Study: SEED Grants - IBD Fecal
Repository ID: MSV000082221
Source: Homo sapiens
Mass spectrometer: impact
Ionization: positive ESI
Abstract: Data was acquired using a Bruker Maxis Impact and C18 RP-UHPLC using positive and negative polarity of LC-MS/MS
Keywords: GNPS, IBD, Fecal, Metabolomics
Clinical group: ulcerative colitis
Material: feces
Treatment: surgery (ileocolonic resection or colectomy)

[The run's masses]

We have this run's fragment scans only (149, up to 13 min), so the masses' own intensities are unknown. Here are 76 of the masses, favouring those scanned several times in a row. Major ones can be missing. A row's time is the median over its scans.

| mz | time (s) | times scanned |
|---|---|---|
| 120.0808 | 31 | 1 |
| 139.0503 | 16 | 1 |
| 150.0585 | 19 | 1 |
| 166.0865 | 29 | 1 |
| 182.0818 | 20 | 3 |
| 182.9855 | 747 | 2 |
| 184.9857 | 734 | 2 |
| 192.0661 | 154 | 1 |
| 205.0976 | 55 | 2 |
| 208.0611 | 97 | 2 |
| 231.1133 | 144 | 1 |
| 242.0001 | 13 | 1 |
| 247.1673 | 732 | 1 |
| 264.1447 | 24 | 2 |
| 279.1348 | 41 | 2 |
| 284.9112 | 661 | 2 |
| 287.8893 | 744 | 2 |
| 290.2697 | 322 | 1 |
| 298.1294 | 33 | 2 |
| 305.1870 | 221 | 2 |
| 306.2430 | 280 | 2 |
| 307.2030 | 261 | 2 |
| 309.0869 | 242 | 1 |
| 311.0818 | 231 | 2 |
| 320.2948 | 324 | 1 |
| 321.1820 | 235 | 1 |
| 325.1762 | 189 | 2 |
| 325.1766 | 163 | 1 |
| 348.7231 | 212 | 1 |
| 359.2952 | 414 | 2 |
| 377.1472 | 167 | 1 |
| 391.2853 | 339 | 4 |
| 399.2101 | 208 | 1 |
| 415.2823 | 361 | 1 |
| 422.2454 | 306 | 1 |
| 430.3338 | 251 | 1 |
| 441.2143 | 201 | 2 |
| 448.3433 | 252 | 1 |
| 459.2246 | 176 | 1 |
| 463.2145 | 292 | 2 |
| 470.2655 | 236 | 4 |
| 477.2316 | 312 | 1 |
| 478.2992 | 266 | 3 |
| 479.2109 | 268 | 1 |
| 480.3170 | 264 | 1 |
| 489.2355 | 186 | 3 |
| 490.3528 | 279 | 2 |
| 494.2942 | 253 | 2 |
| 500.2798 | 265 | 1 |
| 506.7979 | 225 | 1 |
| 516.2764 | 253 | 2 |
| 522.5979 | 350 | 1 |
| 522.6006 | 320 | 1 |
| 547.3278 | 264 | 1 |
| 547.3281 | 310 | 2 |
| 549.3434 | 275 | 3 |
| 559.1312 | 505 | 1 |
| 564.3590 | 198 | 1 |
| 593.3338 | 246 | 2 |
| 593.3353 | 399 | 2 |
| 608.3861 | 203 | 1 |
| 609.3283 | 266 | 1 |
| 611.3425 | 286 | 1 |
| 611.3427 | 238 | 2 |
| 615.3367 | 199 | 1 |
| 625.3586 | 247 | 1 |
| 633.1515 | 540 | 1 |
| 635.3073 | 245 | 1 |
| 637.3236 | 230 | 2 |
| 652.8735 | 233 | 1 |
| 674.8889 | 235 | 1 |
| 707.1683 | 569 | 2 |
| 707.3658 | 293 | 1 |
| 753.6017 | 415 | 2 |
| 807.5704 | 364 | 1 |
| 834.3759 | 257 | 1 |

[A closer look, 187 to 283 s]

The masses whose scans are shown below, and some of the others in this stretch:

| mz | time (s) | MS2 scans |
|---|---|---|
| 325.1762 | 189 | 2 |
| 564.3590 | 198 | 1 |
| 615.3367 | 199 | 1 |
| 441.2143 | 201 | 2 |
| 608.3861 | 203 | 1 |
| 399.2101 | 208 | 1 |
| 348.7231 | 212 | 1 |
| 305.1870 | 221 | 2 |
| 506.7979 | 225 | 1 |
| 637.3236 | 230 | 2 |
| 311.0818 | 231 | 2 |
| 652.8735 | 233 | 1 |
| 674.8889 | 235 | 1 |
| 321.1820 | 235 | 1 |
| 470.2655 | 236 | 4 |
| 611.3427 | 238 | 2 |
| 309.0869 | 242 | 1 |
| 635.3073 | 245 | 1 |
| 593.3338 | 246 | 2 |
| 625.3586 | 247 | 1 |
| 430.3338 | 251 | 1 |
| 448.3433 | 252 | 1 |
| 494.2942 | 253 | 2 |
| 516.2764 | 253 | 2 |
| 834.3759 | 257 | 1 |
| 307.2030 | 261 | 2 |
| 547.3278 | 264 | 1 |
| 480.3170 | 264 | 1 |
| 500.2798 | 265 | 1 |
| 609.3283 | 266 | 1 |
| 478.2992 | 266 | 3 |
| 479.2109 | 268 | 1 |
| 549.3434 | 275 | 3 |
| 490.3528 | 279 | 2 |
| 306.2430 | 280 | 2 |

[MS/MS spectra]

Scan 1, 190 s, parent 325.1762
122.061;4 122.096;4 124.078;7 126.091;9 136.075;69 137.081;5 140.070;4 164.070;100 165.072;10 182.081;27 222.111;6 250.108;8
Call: Best ion formula, uncertain: C16H25N2O5+. This spectrum alone may not be enough to confirm it.
Fragment ions: 250.108: C13H16NO4+ | 182.081: C9H12NO3+ | 164.070: C9H10NO2+ | 136.075: C8H10NO+ | 126.091: C7H12NO+ | 122.061: C7H8NO+

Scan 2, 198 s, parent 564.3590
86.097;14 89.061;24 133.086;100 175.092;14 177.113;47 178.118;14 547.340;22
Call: Best ion formula, uncertain: C24H54NO13+. This scan alone may not settle the call.

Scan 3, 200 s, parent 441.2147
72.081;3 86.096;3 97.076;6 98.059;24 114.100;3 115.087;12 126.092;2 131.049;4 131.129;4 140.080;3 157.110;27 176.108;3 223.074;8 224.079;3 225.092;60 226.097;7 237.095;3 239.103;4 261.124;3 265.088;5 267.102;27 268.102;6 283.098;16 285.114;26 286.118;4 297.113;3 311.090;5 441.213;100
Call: Best ion formula, uncertain: C23H29N4O5+. This scan alone may not settle the call.
Fragment ions: 441.213: precursor | 267.102: C17H15O3+ | 261.124: C14H17N2O3+ | 239.103: C11H15N2O4+ | 225.092: C15H13O2+ | 176.108: C11H14NO+ | 131.129: C5H15N4+ | 131.049: C9H7O+ | 115.087: C5H11N2O+ | 98.059: C5H8NO+ | 97.076: C5H9N2+ | 86.096: C5H12N+ | 72.081: C4H10N+

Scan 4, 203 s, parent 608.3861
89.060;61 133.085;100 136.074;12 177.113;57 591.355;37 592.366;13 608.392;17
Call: HO-PEG13-OH, OCCOCCOCCOCCOCCOCCOCCOCCOCCOCCOCCOCCOCCO; C26H54O14, [M+NH4]+. No standard was run. Class: Organooxygen compounds. This scan alone may not settle the call.
Candidates for C26H54O14 [M+NH4]+, with the chance of each: HO-PEG13-OH, OCCOCCOCCOCCOCCOCCOCCOCCOCCOCCOCCOCCOCCO (0.93) | not listed (0.07)
Fragment ions: 608.392: precursor | 177.113: C8H17O4+ from *CCOCCOCCOCCO | 133.085: C6H13O3+ from *CCOCCOCCO | 89.060: C4H9O2+ from *CCOCCO

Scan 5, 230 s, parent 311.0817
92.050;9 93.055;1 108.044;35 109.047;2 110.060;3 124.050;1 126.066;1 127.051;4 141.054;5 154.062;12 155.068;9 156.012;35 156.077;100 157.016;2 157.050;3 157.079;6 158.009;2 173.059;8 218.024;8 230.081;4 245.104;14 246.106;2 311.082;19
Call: [M+H]+ of C12H14N4O4S, probably Sulfadimethoxine, COc1cc(NS(=O)(=O)c2ccc(N)cc2)nc(OC)n1. Class: Benzene and substituted derivatives.
Candidates for C12H14N4O4S [M+H]+, with the chance of each: Sulfadimethoxine, COc1cc(NS(=O)(=O)c2ccc(N)cc2)nc(OC)n1 (0.79) | sulphamoprine, COc1cc(OC)nc(NS(=O)(=O)c2ccc(N)cc2)n1 (0.09) | Sulfadoxine, COc1ncnc(NS(=O)(=O)c2ccc(N)cc2)c1OC (0.05) | not listed (0.07)
Fragment ions: 311.082: precursor | 245.104: C12H13N4O2+ | 218.024: C6H8N3O4S+ from *S(=O)(=O)Nc1cc(OC)nc(OC)n1 | 156.077: C6H10N3O2+ from *Nc1cc(OC)nc(OC)n1 | 156.012: C6H6NO2S+ from *S(=O)(=O)c1ccc(N)cc1 | 154.062: C6H8N3O2+ from *Nc1cc(OC)nc(OC)n1 | 108.044: C6H6NO+ | 92.050: C6H6N+ from *c1ccc(N)cc1

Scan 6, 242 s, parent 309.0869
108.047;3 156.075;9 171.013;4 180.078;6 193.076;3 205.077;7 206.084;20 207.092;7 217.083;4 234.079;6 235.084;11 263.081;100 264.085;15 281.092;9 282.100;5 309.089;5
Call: [M+H]+ of C17H12N2O4, probably Flazin, O=C(O)c1cc2c([nH]c3ccccc32)c(-c2ccc(CO)o2)n1. Class: Harmala alkaloids.
Candidates for C17H12N2O4 [M+H]+, with the chance of each: Flazin, O=C(O)c1cc2c([nH]c3ccccc32)c(-c2ccc(CO)o2)n1 (0.80) | not listed (0.20)
Fragment ions: 309.089: precursor | 281.092: C16H13N2O3+ | 263.081: C16H11N2O2+ | 207.092: C14H11N2+ | 206.084: C14H10N2+•

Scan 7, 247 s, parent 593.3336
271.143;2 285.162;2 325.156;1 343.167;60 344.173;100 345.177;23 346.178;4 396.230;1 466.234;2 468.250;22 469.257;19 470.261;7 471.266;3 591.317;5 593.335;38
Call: C33H45N4O6+; most likely C33H44N4O6 as [M+H]+. No structure assigned. Class: Tetrapyrroles and derivatives.
Candidates for C33H44N4O6 [M+H]+, with the chance of each: CCC1=C(C)C(=O)NC1CC1=NC(=Cc2[nH]c(CC3NC(=O)C(CC)C3C)c(C)c2CCC(=O)O)C(CCC(=O)O)=C1C (in silico) (0.12) | CCC=C(C)C(Cc1[nH]c(C=C2N=C(CC3NC(=O)C(C)=C3CC)C(C)=C2CCC(=O)O)c(CCC(=O)O)c1C)NC=O (0.04) | not listed (0.84)
Fragment ions: 593.335: precursor | 469.257: C26H35N3O5+• | 344.173: C19H24N2O4+• | 343.167: C22H21N3O+•

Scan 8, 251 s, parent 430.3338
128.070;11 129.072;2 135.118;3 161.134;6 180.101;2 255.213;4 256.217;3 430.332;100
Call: Composition C27H44NO3+; not identified further. This scan alone may not settle the call.

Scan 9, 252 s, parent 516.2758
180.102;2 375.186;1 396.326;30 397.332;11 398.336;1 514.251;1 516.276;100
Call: Best ion formula, uncertain: C27H43NNaO5S+. This ion alone may not settle the call.

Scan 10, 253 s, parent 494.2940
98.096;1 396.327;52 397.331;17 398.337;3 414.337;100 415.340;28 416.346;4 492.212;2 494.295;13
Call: C27H44NO5S+; most likely C27H43NO5S as [M+H]+. No structure assigned.
Fragment ions: 494.295: precursor | 414.337: C27H44NO2+ | 396.327: C27H42NO+

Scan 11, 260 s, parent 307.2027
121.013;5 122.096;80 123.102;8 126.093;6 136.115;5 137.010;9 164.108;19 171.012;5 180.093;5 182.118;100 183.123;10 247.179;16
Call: Best ion formula, uncertain: C17H27N2O3+.
Fragment ions: 182.118: C10H16NO2+ | 164.108: C10H14NO+ | 122.096: C8H12N+

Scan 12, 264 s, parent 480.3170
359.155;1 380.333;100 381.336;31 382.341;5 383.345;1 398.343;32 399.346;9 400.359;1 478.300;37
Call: Best ion formula, uncertain: C27H46NO4S+. This scan alone may not settle the call.

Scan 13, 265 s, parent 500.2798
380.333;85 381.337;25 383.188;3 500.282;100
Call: Best ion formula, uncertain: C27H43NNaO4S+. Much of the strong signal is not assigned to this ion.

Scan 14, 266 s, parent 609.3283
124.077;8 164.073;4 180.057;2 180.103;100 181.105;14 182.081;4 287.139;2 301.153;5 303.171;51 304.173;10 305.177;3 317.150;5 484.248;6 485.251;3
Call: C33H45N4O7+; most likely C33H44N4O7 as [M+H]+. No structure assigned. Class: Tetrapyrroles and derivatives.
Fragment ions: 484.248: C31H34NO4+ | 317.150: C17H21N2O4+ | 303.171: C17H23N2O3+ | 182.081: C9H12NO3+ | 180.103: C10H14NO2+

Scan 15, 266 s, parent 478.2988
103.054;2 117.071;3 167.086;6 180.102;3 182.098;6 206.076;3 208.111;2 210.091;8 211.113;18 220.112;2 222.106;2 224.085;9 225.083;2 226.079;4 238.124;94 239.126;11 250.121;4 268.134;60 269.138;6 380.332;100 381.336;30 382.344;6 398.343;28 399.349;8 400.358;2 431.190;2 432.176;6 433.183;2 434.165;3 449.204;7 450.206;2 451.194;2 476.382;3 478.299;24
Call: Best ion formula, uncertain: C27H44NO4S+. This scan alone may not settle the call.
Fragment ions: 478.299: precursor | 398.343: C27H44NO+ | 380.332: C27H42N+ | 210.091: C14H12NO+ | 167.086: C13H11+

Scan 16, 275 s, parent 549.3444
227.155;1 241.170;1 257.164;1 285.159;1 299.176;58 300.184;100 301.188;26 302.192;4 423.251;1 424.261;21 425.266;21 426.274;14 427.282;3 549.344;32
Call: C32H45N4O4+; most likely C32H44N4O4 as [M+H]+. No structure assigned. Class: Tetrapyrroles and derivatives. This scan alone may not settle the call.
Fragment ions: 549.344: precursor | 426.274: C25H36N3O3+ | 425.266: C25H35N3O3+• | 300.184: C18H24N2O2+• | 299.176: C18H23N2O2+

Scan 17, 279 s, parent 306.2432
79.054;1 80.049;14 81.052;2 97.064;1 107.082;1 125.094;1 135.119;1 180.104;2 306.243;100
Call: Composition C19H32NO2+; not identified further. This scan alone may not settle the call.
Fragment ions: 306.243: precursor | 80.049: C5H6N+ | 79.054: C6H7+

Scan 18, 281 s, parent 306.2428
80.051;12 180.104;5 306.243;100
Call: Composition C19H32NO2+; not identified further. This scan alone may not settle the call.

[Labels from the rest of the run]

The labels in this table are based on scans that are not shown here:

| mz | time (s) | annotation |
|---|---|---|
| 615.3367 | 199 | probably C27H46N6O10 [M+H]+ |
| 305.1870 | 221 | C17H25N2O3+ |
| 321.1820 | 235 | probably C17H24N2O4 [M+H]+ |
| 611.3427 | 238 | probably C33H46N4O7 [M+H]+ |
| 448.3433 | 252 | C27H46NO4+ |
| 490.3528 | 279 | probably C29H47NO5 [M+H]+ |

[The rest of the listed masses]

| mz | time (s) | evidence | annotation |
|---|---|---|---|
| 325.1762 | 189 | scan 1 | tentatively C16H25N2O5+ |
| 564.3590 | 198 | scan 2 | tentatively C24H54NO13+ |
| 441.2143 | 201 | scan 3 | tentatively C23H29N4O5+ |
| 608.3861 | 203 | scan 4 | likely HO-PEG13-OH, C26H54O14 [M+NH4]+, usually a lab contaminant |
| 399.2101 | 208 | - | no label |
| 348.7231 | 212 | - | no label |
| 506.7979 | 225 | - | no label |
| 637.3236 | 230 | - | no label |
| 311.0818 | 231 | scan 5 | likely Sulfadimethoxine, C12H14N4O4S [M+H]+, often an added standard |
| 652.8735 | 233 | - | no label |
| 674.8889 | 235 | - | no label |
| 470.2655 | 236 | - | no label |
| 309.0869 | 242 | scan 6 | likely Flazin, C17H12N2O4 [M+H]+ |
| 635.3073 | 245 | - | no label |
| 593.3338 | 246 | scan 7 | probably C33H44N4O6 [M+H]+ |
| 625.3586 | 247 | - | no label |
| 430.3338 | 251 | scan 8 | probably C27H44NO3+ |
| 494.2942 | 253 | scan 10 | probably C27H43NO5S [M+H]+ |
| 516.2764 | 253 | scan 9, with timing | probably [M+Na]+ of the molecule that gives 494.2942 (C27H43NO5S) |
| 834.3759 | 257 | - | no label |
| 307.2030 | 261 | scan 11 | tentatively C17H27N2O3+ |
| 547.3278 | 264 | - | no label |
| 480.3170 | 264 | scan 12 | tentatively C27H46NO4S+ |
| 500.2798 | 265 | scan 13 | tentatively C27H43NNaO4S+ (the spectrum may be mixed) |
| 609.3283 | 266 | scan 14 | probably C33H44N4O7 [M+H]+ |
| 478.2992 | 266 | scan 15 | tentatively C27H44NO4S+ |
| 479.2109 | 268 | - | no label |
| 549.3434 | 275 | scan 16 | probably C32H44N4O4 [M+H]+ |
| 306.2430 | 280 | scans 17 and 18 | probably C19H32NO2+ |

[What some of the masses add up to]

- At 253 s, 2 masses probably come from one molecule, C27H43NO5S: 494.2942 [M+H]+ and 516.2764 [M+Na]+.